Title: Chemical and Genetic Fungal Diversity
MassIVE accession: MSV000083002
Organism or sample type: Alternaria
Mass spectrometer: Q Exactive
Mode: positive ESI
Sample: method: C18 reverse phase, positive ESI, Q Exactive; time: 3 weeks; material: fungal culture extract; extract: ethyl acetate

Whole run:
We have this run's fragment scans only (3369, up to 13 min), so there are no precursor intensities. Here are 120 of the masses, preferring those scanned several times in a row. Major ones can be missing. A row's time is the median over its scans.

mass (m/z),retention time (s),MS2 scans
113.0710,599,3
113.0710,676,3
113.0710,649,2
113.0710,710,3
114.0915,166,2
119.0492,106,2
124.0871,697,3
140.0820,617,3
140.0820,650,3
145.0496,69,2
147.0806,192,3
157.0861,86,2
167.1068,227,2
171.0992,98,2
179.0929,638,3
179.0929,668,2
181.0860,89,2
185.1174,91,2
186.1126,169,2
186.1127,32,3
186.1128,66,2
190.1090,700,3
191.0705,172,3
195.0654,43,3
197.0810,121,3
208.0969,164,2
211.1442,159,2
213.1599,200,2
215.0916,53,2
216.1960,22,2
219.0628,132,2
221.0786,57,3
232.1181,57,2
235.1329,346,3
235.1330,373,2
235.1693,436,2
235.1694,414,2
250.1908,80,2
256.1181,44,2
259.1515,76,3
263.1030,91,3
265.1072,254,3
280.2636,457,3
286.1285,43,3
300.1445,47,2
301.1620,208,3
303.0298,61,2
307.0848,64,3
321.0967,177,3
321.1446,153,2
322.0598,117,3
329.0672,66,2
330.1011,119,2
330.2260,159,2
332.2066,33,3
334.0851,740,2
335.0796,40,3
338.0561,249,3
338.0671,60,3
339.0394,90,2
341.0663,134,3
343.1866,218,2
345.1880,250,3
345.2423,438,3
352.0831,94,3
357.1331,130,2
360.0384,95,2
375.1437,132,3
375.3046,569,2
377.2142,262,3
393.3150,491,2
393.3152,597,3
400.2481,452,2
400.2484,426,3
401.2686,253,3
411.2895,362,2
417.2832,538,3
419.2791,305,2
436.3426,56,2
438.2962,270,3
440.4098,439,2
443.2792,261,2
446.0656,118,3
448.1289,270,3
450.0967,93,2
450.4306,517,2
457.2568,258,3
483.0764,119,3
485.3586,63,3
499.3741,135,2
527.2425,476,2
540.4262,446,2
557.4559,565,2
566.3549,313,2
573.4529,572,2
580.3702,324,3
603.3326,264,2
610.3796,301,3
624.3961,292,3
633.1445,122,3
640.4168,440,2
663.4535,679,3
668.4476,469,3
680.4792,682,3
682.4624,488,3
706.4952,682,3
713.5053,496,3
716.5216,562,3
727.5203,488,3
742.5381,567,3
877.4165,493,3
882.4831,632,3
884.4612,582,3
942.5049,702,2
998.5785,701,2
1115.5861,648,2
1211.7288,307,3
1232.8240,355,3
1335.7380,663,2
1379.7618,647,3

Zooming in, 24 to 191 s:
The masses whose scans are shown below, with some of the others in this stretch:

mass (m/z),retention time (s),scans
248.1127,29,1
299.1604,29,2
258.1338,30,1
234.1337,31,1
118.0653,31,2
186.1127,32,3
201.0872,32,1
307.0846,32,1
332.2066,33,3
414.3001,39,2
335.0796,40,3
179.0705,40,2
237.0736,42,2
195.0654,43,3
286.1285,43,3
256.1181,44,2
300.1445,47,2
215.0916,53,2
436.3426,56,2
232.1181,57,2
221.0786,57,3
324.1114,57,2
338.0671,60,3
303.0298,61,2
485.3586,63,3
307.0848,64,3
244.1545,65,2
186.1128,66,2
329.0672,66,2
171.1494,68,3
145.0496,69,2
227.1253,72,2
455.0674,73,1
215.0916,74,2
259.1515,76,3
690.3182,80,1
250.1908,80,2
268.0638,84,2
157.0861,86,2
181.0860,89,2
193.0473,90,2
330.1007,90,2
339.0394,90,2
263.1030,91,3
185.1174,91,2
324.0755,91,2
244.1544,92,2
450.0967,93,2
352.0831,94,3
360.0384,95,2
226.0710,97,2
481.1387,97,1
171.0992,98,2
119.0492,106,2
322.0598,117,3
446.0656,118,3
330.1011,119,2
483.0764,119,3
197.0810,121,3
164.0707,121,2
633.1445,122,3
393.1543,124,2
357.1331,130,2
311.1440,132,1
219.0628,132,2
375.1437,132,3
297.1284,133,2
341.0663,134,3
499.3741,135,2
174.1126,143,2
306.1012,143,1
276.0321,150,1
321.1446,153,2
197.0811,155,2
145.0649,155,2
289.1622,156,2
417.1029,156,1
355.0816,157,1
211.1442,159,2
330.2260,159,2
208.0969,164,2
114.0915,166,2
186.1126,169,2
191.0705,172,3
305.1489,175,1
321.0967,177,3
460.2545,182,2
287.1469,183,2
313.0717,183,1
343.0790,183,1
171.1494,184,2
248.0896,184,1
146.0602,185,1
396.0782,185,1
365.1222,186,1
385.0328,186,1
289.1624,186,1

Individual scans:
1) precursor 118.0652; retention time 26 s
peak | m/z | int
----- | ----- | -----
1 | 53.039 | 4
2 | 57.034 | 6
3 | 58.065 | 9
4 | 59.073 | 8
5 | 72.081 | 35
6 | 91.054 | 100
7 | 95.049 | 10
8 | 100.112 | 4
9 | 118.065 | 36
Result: The ion is C8H8N+.

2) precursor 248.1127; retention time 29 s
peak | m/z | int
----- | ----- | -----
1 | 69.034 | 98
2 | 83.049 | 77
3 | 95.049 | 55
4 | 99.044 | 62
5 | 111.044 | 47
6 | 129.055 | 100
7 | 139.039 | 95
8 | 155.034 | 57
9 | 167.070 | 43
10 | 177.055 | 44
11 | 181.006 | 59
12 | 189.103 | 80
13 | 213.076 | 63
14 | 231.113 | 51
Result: Likely formula C10H14O6 ([M+NH4]+, ion C10H18NO6+).

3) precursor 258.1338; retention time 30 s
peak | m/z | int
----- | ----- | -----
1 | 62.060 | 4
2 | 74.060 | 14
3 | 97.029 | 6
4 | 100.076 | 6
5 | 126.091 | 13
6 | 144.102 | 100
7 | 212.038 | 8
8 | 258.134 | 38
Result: The ion is C12H20NO5+.

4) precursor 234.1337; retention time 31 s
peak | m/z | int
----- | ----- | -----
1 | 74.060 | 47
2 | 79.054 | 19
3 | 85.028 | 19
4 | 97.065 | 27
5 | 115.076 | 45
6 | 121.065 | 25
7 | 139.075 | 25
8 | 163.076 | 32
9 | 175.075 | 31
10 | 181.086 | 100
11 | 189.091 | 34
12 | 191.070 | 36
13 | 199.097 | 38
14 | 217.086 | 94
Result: The ion is C10H20NO5+.

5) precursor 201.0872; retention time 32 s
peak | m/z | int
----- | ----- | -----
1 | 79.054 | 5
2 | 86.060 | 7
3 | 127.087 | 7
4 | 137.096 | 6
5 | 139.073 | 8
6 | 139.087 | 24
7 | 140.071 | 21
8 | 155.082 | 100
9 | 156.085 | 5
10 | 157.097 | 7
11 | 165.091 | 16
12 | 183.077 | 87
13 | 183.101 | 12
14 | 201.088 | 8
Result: Likely formula C8H12N2O4 ([M+H]+, ion C8H13N2O4+).

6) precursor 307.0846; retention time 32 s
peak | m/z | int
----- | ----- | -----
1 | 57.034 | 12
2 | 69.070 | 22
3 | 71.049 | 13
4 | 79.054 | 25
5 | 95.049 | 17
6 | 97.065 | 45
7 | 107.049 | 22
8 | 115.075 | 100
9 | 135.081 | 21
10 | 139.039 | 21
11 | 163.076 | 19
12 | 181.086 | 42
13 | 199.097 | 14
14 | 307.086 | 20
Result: Formula only (level 4): C12H18O7S, [M+H]+.

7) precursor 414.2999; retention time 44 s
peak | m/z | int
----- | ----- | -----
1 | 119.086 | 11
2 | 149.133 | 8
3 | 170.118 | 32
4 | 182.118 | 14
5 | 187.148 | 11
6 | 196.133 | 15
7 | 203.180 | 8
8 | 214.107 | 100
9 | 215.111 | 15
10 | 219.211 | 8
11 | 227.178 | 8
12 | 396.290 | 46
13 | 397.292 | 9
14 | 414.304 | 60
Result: Neutral losses: H2O to 396.290. Small ions: 170.118 C9H16NO2+, 149.133 C11H17+, 119.086 C9H11+.

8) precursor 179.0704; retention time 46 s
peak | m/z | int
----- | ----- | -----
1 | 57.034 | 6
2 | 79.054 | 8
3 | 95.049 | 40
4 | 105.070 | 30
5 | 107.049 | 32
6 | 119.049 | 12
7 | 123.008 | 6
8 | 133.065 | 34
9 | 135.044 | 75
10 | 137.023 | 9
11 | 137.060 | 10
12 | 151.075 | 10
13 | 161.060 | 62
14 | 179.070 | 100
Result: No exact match. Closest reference: Caffeic acid, O=C(O)C=Cc1ccc(O)c(O)c1 ([M+H-H2O]+ 163.0390), shifted by +16.0313 (+CH4). (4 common, 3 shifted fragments) That gives C10H11O3+. The link is tentative.

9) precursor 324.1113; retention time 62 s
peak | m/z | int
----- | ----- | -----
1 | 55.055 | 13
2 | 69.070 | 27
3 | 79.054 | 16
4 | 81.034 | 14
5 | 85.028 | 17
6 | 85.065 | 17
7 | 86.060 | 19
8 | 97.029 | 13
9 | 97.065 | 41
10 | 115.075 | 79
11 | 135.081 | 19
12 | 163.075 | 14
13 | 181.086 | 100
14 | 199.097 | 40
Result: Precursor ion composition C12H22NO7S+; no structure assigned.

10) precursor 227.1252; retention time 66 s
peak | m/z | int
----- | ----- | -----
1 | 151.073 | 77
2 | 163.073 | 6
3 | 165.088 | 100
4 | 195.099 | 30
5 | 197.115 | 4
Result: Tentative composition C8H15N6O2+. This ion alone may not settle the call.

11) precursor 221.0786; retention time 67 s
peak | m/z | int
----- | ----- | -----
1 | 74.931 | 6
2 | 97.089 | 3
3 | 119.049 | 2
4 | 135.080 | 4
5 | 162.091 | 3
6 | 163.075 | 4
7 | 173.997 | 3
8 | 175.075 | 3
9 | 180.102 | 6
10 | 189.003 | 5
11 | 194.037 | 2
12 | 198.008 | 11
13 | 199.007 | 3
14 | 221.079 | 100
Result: The ion is C10H14NaO4+. This ion alone may not settle the call.

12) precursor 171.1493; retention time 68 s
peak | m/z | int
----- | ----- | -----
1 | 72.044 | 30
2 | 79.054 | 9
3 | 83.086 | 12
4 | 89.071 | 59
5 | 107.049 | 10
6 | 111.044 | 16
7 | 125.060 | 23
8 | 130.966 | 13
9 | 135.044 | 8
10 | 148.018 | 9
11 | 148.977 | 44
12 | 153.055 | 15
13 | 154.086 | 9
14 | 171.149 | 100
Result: Likely formula C9H18N2O ([M+H]+, ion C9H19N2O+).

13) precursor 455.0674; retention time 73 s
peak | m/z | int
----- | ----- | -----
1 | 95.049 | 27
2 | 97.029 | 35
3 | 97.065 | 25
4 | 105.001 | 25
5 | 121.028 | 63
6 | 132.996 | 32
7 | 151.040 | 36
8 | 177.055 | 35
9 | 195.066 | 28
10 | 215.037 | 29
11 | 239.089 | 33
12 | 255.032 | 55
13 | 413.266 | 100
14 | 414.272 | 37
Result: Small ions: 97.065 C6H9O+, 97.029 C5H5O2+, 95.049 C6H7O+.

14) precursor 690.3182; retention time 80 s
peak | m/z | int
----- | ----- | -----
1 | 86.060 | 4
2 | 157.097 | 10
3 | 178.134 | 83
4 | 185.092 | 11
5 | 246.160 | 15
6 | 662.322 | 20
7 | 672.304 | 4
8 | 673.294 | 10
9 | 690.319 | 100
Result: C33H46ClFN7O6+ fits the precursor's mass; [M+H]+ of C33H45ClFN7O6. Structure not assigned.

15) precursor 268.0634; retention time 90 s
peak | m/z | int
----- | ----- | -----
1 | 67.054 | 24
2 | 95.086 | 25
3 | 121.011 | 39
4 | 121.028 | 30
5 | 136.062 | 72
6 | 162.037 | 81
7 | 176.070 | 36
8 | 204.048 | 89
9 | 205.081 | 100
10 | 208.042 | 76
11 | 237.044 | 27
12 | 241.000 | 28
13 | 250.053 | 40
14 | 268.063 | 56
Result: Neutral losses: H2O to 250.053, C2H4O2 to 208.042, CH2O2 + H2O to 204.048. Small ions: 136.062 C5H6N5+, 95.086 C7H11+, 67.054 C5H7+. Often a marker: 136.062 (protonated adenine); isomers are possible.

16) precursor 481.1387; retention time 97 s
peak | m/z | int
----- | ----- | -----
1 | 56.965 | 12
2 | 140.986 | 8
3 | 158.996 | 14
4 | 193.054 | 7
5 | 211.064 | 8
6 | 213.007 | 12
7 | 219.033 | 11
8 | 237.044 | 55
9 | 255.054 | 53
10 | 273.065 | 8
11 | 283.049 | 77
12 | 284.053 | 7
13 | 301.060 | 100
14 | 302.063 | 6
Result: Tentative formulas, best first: C20H25N4O8S+, score 0.13.

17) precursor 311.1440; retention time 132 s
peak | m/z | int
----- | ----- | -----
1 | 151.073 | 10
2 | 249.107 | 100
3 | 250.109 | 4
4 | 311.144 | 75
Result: Likely formula C10H20N6O4 ([M+Na]+, ion C10H20N6NaO4+). Likely class: Organooxygen compounds. This ion alone may not settle the call.

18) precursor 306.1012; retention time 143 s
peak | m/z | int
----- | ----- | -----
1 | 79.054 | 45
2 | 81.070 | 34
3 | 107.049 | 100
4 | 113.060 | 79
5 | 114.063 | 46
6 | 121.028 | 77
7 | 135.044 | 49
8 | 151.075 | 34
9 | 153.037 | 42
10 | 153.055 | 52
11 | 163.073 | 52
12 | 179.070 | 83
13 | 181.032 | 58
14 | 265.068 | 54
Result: Likely formula C12H16O6S ([M+NH4]+, ion C12H20NO6S+).

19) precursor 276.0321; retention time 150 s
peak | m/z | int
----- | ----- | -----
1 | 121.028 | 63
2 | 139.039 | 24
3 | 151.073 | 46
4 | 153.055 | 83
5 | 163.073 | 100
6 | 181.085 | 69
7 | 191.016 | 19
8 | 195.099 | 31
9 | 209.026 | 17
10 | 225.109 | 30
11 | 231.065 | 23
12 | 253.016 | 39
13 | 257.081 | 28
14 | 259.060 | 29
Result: Probably not a sample metabolite as such: calcium adduct ion, CaC7H14N3O4S+.

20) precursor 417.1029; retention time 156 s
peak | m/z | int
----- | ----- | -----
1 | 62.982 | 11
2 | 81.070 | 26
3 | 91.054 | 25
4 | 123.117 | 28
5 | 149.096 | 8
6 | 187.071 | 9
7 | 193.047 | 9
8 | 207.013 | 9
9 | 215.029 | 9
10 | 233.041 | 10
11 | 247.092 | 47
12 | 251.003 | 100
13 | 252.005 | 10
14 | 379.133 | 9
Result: Tentative formulas, best first: C14H23N2NaO9P+, score 0.22. Small ions: 149.096 C10H13O+, 123.117 C9H15+, 91.054 C7H7+, 81.070 C6H9+. Often a marker: 91.054 (benzyl or tropylium); isomers are possible.

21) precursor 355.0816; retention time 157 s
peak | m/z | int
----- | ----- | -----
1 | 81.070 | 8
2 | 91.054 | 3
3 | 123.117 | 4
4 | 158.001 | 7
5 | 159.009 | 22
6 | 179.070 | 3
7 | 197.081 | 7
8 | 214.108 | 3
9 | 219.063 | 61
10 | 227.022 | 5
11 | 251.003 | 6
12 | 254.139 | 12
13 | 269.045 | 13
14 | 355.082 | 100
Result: Small ions: 123.117 C9H15+, 91.054 C7H7+, 81.070 C6H9+.

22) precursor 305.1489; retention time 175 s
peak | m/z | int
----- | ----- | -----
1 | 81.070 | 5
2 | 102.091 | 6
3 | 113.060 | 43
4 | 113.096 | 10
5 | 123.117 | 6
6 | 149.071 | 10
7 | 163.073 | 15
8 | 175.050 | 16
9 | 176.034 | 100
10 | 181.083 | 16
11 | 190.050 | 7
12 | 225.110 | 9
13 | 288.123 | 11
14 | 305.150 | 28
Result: Tentative composition C16H21N2O4+.

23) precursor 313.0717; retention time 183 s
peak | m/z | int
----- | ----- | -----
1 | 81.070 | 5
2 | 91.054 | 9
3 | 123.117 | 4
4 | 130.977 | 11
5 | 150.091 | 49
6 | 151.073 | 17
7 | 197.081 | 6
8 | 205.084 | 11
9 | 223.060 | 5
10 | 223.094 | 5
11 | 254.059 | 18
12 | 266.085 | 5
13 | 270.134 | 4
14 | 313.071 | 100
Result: Likely formula C12H18O6S ([M+Na]+, ion C12H18NaO6S+). A better scan would help confirm this.

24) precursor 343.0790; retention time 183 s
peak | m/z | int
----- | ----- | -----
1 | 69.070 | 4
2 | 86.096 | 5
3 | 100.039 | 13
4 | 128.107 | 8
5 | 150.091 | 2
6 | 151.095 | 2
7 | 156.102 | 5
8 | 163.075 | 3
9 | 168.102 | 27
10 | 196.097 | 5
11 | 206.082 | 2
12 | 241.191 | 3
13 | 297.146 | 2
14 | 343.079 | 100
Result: Small ions: 156.102 C8H14NO2+, 128.107 C7H14NO+, 100.039 C4H6NO2+, 86.096 C5H12N+, 69.070 C5H9+. Often a marker: 86.096 (leucine or isoleucine immonium); isomers are possible.

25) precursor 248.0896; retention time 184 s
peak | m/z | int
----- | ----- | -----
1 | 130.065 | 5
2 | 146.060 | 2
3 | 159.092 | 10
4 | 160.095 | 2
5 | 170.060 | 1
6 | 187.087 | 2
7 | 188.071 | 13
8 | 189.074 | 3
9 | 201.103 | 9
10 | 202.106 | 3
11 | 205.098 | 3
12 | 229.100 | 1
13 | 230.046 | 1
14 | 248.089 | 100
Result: Tentative composition C11H15NNaO4+. A better scan would help confirm this.

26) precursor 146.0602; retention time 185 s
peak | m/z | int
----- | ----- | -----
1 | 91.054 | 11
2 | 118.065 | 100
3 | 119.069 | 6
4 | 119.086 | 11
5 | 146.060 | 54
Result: The ion is C9H8NO+.

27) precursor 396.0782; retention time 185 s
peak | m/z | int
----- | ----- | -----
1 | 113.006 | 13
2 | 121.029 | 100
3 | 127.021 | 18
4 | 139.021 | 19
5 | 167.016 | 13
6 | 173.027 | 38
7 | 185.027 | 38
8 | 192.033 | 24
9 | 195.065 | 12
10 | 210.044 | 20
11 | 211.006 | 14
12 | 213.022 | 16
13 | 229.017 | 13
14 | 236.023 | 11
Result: Probably not a sample metabolite as such: calcium adduct ion, CaC16H22NO6S+.

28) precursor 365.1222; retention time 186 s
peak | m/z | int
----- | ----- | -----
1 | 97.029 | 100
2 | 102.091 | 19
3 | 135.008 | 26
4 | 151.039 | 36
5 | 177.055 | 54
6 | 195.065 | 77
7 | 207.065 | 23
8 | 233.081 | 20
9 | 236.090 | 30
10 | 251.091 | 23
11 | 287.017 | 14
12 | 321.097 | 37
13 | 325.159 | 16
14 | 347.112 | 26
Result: Tentative formulas, best first: C12H22N4O7P+, score 0.13. Neutral losses: H2O to 347.112, C5H8O4 to 233.081. Small ions: 102.091 C5H12NO+, 97.029 C5H5O2+.

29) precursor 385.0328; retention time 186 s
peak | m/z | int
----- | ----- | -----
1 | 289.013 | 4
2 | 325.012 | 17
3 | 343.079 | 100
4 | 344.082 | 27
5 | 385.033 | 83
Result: Tentative composition C14H16Cl2N2NaO5+. This ion alone may not settle the call. Some main peaks are unassigned, so the spectrum may be mixed.

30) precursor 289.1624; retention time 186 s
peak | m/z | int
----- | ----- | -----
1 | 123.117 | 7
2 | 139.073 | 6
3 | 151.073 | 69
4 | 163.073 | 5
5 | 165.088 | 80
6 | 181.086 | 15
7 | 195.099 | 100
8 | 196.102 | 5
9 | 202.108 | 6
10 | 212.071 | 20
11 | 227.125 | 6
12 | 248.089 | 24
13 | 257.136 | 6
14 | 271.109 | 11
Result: Likely formula C10H20N6O4 ([M+H]+, ion C10H21N6O4+). Likely class: Organooxygen compounds.
Chance of each structure for C10H20N6O4 [M+H]+: COCN(CO)c1nc(N)nc(N(COC)COC)n1 0.50; COCNc1nc(NCOC)nc(N(CO)COC)n1 0.13; not listed 0.37

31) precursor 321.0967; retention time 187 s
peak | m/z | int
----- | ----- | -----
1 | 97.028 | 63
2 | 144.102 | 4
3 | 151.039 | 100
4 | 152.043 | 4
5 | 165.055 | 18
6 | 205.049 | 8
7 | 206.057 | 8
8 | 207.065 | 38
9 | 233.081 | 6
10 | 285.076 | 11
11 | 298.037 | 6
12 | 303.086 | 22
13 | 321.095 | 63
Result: The ion is C16H17O7+.

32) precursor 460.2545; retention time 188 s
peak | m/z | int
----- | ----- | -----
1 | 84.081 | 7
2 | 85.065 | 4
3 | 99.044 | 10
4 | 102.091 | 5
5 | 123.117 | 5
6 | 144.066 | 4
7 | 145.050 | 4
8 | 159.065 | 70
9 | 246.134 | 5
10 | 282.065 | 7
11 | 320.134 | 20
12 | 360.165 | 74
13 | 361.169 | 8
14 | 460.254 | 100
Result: Likely formula C22H37NO9 ([M+H]+, ion C22H38NO9+).
Chance of each structure for C22H37NO9 [M+H]+: COC(=O)CCC(=O)OCCOC(=O)CCC(=O)OCCN1C(C)(C)CC(O)CC1(C)C (in silico) 0.18; not listed 0.82

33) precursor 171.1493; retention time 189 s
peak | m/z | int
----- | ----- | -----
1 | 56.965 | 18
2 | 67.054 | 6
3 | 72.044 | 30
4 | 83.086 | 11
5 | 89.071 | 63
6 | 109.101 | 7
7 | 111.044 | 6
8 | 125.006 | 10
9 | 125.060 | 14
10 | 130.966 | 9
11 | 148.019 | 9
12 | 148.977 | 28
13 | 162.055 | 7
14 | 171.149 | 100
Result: Likely formula C9H18N2O ([M+H]+, ion C9H19N2O+).

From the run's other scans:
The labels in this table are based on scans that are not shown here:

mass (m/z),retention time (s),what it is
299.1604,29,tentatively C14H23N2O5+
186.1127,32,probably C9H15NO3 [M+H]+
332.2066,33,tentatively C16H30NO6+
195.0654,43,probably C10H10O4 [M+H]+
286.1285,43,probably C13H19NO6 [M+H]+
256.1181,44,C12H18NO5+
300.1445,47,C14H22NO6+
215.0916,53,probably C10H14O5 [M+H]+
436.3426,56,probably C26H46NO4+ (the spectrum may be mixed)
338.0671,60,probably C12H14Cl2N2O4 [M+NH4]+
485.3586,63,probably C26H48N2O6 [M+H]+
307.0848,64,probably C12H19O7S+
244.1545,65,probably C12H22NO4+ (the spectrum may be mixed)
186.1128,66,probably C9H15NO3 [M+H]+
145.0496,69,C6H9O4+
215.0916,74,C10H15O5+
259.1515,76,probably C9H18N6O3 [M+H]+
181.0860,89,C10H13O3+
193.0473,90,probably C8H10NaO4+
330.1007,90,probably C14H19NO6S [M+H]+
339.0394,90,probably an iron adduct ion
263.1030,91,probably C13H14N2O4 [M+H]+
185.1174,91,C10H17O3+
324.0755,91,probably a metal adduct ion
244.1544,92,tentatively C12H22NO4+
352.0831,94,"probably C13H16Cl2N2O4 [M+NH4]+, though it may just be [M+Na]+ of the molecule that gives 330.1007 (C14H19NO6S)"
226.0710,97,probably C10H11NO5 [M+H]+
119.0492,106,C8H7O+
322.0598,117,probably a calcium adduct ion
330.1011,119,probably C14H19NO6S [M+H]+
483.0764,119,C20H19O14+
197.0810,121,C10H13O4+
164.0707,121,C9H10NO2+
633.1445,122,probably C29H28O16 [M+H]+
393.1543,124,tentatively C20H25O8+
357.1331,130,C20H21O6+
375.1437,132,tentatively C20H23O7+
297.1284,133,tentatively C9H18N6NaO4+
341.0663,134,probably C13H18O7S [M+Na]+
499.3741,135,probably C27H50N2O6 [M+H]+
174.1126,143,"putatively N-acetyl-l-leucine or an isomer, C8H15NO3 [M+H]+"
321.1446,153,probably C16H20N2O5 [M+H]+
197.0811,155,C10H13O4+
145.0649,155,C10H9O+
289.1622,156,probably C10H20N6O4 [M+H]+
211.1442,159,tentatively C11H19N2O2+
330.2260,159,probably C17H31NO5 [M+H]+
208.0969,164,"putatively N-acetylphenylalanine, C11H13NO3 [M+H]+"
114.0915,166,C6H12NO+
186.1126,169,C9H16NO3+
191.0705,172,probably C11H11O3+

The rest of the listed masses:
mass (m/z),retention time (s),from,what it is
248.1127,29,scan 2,probably C10H14O6 [M+NH4]+
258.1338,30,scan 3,C12H20NO5+
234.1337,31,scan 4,C10H20NO5+
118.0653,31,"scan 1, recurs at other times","C8H8N+ (perhaps background, or a peak's tail)"
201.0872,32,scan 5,probably C8H12N2O4 [M+H]+
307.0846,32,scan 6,probably C12H18O7S [M+H]+
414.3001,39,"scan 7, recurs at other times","unlabelled (perhaps background, or a peak's tail)"
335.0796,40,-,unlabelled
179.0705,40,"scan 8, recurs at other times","C10H11O3+ (perhaps background, or a peak's tail)"
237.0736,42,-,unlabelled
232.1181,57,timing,probably [M+NH4]+ of the molecule that gives 215.0916 (C10H14O5)
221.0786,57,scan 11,probably C10H14NaO4+
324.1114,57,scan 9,C12H22NO7S+
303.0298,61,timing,probably [M+H-H2O]+ of the molecule that gives 338.0671 (C12H14Cl2N2O4)
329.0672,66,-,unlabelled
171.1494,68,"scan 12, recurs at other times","probably C9H18N2O [M+H]+ (perhaps background, or a peak's tail)"
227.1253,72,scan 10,tentatively C8H15N6O2+
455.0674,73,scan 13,unlabelled
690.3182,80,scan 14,probably C33H45ClFN7O6 [M+H]+
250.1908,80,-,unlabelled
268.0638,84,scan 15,unlabelled
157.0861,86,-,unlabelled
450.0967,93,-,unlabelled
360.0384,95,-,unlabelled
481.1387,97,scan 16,unlabelled
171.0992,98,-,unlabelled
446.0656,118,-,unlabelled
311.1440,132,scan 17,probably C10H20N6O4 [M+Na]+
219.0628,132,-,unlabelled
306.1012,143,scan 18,probably C12H16O6S [M+NH4]+
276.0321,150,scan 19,probably a calcium adduct ion
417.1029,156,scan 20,unlabelled
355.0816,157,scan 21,unlabelled
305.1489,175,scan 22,tentatively C16H21N2O4+
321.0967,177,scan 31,C16H17O7+
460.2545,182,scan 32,probably C22H37NO9 [M+H]+
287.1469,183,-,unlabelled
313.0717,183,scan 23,probably C12H18O6S [M+Na]+
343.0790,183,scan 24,unlabelled
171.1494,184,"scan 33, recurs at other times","probably C9H18N2O [M+H]+ (perhaps background, or a peak's tail)"
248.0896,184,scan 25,tentatively C11H15NNaO4+
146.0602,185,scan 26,C9H8NO+
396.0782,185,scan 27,probably a calcium adduct ion
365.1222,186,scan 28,unlabelled
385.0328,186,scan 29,tentatively C14H16Cl2N2NaO5+ (the spectrum may be mixed)
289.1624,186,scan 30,probably C10H20N6O4 [M+H]+

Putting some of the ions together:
- At 53 s, 2 masses probably come from one molecule, C10H14O5: 215.0916 [M+H]+ and 232.1181 [M+NH4]+.
- At 60 s, 2 masses probably come from one molecule, C12H14Cl2N2O4: 338.0671 [M+NH4]+ and 303.0298 [M+H-H2O]+.